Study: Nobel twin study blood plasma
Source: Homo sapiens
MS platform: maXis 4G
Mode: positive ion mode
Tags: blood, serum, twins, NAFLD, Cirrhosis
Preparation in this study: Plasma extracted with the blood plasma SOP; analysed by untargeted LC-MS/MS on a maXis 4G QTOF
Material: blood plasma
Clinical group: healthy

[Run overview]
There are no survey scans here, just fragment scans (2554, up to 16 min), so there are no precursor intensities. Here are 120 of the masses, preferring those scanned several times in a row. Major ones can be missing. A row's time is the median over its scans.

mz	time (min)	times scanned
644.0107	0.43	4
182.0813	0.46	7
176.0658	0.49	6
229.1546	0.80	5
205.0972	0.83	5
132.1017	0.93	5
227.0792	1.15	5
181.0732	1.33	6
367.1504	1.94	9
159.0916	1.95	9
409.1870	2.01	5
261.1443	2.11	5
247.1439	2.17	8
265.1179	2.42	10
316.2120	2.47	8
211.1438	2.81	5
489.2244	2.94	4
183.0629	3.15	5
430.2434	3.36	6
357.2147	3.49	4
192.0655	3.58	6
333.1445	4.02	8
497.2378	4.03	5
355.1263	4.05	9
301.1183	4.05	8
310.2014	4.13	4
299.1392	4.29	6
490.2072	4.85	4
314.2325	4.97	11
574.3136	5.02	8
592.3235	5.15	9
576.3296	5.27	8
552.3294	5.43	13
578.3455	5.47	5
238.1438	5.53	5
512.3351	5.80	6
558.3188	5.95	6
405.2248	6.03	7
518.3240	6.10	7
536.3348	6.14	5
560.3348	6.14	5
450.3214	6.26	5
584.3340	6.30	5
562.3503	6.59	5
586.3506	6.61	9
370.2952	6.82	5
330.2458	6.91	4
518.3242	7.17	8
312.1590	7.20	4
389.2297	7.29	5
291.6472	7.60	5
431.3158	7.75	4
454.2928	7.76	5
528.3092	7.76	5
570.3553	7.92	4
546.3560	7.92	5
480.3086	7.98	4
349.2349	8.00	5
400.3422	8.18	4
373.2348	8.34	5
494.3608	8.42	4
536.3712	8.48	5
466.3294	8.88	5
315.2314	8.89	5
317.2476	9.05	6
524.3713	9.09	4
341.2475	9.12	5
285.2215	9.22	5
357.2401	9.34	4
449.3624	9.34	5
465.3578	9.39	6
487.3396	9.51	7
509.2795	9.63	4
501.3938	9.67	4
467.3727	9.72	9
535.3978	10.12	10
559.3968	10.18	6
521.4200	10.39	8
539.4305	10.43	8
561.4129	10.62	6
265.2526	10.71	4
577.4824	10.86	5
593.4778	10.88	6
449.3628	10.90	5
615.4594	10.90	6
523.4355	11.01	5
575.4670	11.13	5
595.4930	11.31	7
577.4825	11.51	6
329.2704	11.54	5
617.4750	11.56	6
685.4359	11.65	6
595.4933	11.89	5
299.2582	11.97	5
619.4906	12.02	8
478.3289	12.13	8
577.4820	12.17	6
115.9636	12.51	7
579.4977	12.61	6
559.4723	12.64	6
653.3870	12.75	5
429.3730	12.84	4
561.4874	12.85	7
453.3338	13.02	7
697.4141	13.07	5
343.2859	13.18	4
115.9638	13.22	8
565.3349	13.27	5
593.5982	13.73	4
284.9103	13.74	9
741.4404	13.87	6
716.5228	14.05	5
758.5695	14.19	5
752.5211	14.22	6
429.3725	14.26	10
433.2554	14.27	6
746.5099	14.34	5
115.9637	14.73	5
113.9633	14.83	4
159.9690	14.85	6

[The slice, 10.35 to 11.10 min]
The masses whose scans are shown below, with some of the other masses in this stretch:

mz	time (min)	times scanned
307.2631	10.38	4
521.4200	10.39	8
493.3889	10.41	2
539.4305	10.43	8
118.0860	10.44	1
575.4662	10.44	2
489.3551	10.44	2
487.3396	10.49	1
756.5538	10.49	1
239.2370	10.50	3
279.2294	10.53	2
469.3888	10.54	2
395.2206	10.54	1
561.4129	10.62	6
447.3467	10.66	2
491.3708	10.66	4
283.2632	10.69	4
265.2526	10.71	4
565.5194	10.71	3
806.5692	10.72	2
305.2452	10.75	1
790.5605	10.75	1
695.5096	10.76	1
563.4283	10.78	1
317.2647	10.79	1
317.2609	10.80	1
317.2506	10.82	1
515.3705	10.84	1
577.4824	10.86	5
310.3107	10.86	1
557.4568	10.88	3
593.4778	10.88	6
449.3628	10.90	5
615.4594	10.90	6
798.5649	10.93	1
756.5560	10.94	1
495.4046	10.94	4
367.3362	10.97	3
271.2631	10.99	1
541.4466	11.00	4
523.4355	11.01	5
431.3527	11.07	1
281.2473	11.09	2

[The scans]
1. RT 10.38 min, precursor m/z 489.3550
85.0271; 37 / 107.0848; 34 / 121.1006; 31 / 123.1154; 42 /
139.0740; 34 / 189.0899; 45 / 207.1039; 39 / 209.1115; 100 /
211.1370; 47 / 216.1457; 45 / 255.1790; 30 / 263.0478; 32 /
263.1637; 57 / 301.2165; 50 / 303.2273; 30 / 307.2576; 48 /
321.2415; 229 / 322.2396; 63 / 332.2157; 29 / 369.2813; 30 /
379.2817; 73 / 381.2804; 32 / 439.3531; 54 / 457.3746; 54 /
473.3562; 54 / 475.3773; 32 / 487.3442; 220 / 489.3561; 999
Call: Best ion formula, uncertain: C28H50NaO5+. This ion alone may not settle the call.

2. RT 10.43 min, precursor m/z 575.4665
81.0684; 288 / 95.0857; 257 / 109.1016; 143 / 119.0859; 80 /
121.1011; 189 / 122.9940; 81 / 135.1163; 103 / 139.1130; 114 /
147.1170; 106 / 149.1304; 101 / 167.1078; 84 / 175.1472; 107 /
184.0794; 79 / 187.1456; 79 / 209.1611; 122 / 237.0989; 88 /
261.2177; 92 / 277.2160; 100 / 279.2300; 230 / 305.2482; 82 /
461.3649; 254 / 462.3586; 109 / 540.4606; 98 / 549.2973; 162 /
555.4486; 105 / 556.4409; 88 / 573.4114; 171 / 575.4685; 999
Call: Best ion formula, uncertain: C36H63O5+.

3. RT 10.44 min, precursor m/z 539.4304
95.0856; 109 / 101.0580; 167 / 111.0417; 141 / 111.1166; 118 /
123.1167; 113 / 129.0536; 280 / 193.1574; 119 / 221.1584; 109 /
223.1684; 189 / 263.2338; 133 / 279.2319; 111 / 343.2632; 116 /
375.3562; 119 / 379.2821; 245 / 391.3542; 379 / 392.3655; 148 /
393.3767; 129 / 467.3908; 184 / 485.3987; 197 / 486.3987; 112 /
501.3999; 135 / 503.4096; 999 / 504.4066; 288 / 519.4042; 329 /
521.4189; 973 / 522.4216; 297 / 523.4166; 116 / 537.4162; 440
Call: Composition C32H59O6+; not identified further. This scan alone may not settle the call.
Peak assignments: 95.0856: C7H11+; 111.1166: C8H15+; 123.1167: C9H15+; 129.0536: C6H9O3+; 193.1574: C13H21O+; 223.1684: C14H23O2+; 279.2319: C18H31O2+; 379.2821: C23H39O4+; 485.3987: C32H53O3+ loss of 3 H2O; 503.4096: C32H55O4+ loss of 2 H2O; 521.4189: C32H57O5+ loss of H2O

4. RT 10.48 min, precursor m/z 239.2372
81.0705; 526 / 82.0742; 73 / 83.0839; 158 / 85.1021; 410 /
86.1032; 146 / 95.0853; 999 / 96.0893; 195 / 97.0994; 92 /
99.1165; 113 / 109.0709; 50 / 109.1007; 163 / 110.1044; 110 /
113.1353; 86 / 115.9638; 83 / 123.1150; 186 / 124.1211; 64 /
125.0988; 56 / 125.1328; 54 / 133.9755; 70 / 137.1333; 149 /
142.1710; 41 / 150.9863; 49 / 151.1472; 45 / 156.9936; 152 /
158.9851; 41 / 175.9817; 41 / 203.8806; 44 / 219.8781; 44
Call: Tentatively Palmitic acid, CCCCCCCCCCCCCCCC(=O)O or a related isomer (C16H32O2, [M+H-H2O]+). Class: Fatty Acyls. This scan alone may not settle the call.
Peak assignments: 81.0705: C6H9+; 95.0853: C7H11+; 99.1165: C7H15+; 109.1007: C8H13+; 125.1328: C9H17+; 137.1333: C10H17+; 151.1472: C11H19+ loss of C5H12O

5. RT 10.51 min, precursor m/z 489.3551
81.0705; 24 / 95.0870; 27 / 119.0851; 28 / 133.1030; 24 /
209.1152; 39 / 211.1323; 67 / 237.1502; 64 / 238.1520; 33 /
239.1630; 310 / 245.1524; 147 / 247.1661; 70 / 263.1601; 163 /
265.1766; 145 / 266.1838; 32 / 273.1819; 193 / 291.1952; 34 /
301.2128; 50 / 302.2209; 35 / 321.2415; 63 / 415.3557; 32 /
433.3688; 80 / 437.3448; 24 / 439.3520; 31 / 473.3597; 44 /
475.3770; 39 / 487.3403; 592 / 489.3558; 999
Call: Best ion formula, uncertain: C28H50NaO5+. This ion alone may not settle the call.
Peak assignments: 81.0705: C6H9+; 119.0851: C9H11+; 209.1152: C10H18NaO3+; 211.1323: C12H19O3+; 239.1630: C14H23O3+; 245.1524: C16H21O2+; 247.1661: C14H24NaO2+; 265.1766: C14H26NaO3+; 273.1819: C16H26NaO2+; 291.1952: C18H27O3+; 301.2128: C18H30NaO2+; 321.2415: C20H33O3+; 415.3557: C28H47O2+; 489.3558: precursor

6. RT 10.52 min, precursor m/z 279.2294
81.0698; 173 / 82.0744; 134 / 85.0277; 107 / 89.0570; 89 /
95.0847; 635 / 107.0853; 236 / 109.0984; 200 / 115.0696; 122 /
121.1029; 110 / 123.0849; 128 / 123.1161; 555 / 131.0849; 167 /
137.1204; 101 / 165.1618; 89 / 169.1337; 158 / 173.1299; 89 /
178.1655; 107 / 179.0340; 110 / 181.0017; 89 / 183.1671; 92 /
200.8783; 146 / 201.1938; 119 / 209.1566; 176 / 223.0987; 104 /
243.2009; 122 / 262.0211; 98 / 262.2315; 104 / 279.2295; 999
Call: Appears at about the same time as scan 4, and the two masses fit one molecule, C16H32O2, as [M+H-H2O]+ there and [M+Na]+ here. The ion is then C16H32NaO2+.

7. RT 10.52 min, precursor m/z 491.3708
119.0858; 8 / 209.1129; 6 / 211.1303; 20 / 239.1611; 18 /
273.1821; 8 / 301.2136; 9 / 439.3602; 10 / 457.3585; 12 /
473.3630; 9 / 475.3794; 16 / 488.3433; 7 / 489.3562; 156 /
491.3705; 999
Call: Best ion formula, uncertain: C28H52NaO5+.

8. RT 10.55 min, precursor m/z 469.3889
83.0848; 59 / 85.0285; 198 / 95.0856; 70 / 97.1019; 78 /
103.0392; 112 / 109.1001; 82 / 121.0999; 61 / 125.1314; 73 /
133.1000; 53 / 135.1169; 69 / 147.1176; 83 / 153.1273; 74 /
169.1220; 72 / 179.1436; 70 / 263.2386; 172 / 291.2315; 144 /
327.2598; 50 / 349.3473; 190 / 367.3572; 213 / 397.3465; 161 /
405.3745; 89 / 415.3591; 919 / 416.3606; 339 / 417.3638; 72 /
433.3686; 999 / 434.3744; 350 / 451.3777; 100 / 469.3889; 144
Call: Best ion formula, uncertain: C28H53O5+.
Peak assignments: 83.0848: C6H11+; 85.0285: C4H5O2+; 95.0856: C7H11+; 97.1019: C7H13+; 103.0392: C4H7O3+; 109.1001: C8H13+; 125.1314: C9H17+; 133.1000: C10H13+; 135.1169: C10H15+; 147.1176: C11H15+; 153.1273: C10H17O+; 169.1220: C10H17O2+; 179.1436: C12H19O+; 349.3473: C24H45O+; 367.3572: C24H47O2+; 397.3465: C28H45O+; 433.3686: C28H49O3+ loss of 2 H2O; 451.3777: C28H51O4+ loss of H2O; 469.3889: precursor

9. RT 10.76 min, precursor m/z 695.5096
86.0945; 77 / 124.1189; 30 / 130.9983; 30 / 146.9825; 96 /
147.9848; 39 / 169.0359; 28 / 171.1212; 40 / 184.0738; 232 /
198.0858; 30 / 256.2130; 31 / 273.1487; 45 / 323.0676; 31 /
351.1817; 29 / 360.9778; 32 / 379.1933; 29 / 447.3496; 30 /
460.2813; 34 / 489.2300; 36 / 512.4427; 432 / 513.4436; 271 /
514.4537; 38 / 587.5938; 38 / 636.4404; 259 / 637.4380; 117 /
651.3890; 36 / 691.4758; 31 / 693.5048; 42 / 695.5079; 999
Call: Probably SM 32:2;O2, C37H73N2O6P, as [M+Na]+.
Peak assignments: 460.2813: C23H43NO6P+; 512.4427: C32H59NNaO2+

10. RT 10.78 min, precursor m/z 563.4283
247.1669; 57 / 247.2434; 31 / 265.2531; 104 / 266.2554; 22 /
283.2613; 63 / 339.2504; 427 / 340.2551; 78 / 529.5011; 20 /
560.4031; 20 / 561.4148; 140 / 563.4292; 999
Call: Ion C32H60NaO6+, likely [M+Na]+ of C32H60O6; structure open. This scan alone may not settle the call.
Peak assignments: 247.1669: C14H24NaO2+; 265.2531: C18H33O+; 339.2504: C18H36NaO4+; 563.4292: precursor

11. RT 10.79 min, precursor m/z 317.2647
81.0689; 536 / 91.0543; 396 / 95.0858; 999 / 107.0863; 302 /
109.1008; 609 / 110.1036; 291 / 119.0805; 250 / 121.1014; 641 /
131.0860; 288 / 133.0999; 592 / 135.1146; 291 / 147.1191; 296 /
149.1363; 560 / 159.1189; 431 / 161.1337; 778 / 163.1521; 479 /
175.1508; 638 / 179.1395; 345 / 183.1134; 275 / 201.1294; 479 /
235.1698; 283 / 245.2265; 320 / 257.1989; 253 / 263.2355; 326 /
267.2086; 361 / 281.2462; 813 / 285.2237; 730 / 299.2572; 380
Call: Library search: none. Formula: undetermined. By mass alone: 109.1008 C8H13+, 95.0858 C7H11+, 91.0543 C7H7+.

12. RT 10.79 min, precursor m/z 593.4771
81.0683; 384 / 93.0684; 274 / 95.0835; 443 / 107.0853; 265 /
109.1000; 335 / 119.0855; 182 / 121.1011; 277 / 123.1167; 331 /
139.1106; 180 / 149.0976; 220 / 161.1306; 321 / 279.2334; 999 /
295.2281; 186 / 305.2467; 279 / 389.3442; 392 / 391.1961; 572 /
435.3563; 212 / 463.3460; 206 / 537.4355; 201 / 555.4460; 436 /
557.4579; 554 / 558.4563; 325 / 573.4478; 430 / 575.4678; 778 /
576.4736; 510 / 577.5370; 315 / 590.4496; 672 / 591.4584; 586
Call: Best ion formula, uncertain: C36H65O6+.

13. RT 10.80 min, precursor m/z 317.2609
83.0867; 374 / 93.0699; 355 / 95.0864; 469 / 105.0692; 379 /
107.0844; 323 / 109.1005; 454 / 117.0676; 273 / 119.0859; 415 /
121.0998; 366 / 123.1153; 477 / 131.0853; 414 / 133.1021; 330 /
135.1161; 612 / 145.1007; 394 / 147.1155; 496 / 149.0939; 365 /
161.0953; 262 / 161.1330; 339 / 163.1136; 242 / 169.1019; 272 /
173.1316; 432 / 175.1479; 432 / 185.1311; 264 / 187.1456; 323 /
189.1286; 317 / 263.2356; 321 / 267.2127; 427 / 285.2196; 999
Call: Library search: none. Formula: undetermined. By mass alone: 119.0859 C9H11+, 109.1005 C8H13+, 105.0692 C8H9+, 93.0699 C7H9+.

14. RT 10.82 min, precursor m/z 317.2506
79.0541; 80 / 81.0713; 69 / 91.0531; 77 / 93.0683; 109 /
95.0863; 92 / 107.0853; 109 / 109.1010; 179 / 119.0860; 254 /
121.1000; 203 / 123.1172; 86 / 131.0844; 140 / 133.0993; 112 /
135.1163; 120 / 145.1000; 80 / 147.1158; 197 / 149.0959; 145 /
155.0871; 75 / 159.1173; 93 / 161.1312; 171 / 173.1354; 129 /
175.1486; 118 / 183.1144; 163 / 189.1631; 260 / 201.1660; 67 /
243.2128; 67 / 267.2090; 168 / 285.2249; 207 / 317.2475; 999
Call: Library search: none. Candidate ion formulas, none certain: C18H37O2S+, score 0.27. Mass differences fit CH4O to 285.2249. By mass alone: 109.1010 C8H13+, 107.0853 C8H11+, 79.0541 C6H7+.

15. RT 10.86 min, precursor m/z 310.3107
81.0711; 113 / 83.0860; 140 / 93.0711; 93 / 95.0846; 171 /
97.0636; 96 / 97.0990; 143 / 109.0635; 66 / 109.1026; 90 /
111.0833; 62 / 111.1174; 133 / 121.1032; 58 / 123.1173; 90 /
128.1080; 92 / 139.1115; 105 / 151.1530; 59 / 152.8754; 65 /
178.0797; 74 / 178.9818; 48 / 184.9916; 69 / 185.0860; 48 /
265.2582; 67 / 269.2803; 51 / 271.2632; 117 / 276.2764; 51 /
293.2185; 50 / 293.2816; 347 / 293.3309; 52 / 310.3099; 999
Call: Best ion formula, uncertain: C20H40NO+.

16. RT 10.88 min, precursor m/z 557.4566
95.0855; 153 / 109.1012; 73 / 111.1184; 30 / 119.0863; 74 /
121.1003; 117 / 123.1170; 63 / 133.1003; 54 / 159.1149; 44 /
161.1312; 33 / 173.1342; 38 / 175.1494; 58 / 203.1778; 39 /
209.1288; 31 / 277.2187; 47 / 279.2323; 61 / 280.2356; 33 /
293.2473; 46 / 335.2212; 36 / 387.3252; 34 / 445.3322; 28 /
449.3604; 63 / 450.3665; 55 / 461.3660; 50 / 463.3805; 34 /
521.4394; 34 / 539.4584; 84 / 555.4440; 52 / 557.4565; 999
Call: Composition C36H61O4+; not identified further.

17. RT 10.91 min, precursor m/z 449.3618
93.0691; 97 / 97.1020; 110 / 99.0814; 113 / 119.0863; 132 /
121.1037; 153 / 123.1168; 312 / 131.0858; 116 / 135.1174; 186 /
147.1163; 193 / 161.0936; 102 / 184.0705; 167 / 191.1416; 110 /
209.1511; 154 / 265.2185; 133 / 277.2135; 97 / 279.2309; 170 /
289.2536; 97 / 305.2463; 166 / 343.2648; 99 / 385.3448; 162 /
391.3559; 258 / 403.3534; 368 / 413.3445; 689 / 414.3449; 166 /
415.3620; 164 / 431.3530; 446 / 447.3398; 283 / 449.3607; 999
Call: Best ion formula, uncertain: C28H49O4+.

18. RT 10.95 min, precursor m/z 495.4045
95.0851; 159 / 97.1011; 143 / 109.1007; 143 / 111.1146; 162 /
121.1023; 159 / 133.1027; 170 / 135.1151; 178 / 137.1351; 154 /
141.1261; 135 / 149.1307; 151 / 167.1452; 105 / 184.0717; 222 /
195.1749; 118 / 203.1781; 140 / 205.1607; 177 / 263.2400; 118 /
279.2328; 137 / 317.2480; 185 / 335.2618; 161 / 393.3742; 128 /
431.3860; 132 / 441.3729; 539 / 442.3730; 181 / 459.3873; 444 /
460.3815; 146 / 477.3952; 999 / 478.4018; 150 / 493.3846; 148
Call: Composition C30H55O5+; not identified further.

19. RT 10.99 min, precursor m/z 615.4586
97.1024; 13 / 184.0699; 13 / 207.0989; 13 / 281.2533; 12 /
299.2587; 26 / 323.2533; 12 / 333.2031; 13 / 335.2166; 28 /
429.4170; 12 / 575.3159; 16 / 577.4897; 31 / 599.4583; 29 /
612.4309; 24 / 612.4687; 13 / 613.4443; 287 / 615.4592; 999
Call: Best ion formula, uncertain: C36H64NaO6+.

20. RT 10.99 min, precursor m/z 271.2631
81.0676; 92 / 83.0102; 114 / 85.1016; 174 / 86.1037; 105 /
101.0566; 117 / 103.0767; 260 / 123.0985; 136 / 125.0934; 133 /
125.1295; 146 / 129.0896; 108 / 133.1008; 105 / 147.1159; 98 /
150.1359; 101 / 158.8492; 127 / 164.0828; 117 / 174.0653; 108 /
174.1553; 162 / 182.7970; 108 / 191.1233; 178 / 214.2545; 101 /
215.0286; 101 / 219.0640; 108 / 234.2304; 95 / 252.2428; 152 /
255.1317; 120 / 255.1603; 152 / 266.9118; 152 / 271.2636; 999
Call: Best ion formula, uncertain: C17H35O2+. Much of the strong signal is not assigned to this ion.

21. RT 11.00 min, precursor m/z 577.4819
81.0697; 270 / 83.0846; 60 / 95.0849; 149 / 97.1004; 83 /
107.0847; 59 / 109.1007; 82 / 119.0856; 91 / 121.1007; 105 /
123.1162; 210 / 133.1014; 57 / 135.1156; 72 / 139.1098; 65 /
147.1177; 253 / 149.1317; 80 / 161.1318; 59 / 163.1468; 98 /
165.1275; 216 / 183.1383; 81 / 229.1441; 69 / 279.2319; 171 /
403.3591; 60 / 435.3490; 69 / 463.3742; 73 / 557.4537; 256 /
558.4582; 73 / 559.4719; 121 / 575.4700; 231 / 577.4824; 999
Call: Best ion formula, uncertain: C36H65O5+.
Peak assignments: 81.0697: C6H9+; 83.0846: C6H11+; 95.0849: C7H11+; 97.1004: C7H13+; 107.0847: C8H11+; 109.1007: C8H13+; 119.0856: C9H11+; 121.1007: C9H13+; 123.1162: C9H15+; 133.1014: C10H13+; 149.1317: C11H17+; 161.1318: C12H17+; 165.1275: C11H17O+; 183.1383: C11H19O2+; 279.2319: C18H31O2+; 559.4719: C36H63O4+ loss of H2O; 577.4824: precursor

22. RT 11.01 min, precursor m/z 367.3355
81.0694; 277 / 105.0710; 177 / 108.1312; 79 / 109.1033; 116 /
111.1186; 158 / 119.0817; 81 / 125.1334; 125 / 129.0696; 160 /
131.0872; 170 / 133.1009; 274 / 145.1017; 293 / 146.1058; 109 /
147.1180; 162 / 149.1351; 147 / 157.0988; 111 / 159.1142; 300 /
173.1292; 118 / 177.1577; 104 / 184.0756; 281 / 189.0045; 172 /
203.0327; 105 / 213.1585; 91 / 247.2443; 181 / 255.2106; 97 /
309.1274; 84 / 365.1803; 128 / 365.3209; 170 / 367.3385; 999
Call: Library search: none. Formula: undetermined. By mass alone: 133.1009 C10H13+, 129.0696 C10H9+, 119.0817 C4H11N2O2+, 81.0694 C6H9+.

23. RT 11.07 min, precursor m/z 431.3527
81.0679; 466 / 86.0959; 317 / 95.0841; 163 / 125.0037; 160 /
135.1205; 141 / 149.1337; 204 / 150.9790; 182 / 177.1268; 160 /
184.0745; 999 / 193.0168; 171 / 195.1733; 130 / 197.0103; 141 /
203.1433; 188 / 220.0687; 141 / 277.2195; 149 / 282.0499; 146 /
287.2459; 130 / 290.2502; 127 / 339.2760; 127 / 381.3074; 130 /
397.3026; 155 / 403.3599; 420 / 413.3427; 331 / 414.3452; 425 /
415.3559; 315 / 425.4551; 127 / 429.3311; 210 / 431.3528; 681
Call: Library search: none. Formula: undetermined. Mass differences fit H2O to 413.3427. By mass alone: 86.0959 C5H12N+.

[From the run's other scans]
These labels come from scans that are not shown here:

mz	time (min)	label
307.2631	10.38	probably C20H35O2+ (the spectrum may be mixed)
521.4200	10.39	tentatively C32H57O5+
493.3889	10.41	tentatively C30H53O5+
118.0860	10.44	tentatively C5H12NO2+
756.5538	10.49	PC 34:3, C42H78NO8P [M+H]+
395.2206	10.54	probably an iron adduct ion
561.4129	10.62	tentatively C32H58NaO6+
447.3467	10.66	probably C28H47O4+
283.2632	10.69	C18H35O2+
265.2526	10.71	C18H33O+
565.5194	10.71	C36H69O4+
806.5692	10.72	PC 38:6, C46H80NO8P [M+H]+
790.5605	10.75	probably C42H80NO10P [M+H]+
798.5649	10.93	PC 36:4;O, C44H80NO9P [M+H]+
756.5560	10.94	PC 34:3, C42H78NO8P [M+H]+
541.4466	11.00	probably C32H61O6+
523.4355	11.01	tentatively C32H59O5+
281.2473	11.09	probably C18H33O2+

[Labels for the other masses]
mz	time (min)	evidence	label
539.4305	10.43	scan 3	probably C32H59O6+
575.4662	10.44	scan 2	tentatively C36H63O5+
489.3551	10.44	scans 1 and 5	tentatively C28H50NaO5+
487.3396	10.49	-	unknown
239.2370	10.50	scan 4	tentatively Palmitic acid or an isomer, C16H32O2 [M+H-H2O]+
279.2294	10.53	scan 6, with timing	probably [M+Na]+ of the molecule that gives 239.2370 (tentatively Palmitic acid or an isomer)
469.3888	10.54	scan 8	tentatively C28H53O5+
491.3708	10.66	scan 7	tentatively C28H52NaO5+
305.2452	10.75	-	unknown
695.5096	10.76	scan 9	likely SM 32:2;O2, C37H73N2O6P [M+Na]+
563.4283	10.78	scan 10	probably C32H60O6 [M+Na]+
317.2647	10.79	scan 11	unknown
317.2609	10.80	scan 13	unknown
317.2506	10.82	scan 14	unknown
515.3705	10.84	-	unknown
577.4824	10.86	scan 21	tentatively C36H65O5+
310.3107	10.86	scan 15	tentatively C20H40NO+
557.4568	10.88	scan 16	probably C36H61O4+
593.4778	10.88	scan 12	tentatively C36H65O6+
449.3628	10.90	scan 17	tentatively C28H49O4+
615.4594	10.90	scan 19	tentatively C36H64NaO6+
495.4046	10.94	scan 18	probably C30H55O5+
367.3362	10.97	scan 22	unknown
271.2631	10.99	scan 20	tentatively C17H35O2+ (the spectrum may be mixed)
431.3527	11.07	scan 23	unknown

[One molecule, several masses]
- At 10.50 min, 2 masses probably come from one molecule, tentatively Palmitic acid or an isomer (C16H32O2): 239.2370 [M+H-H2O]+ and 279.2294 [M+Na]+.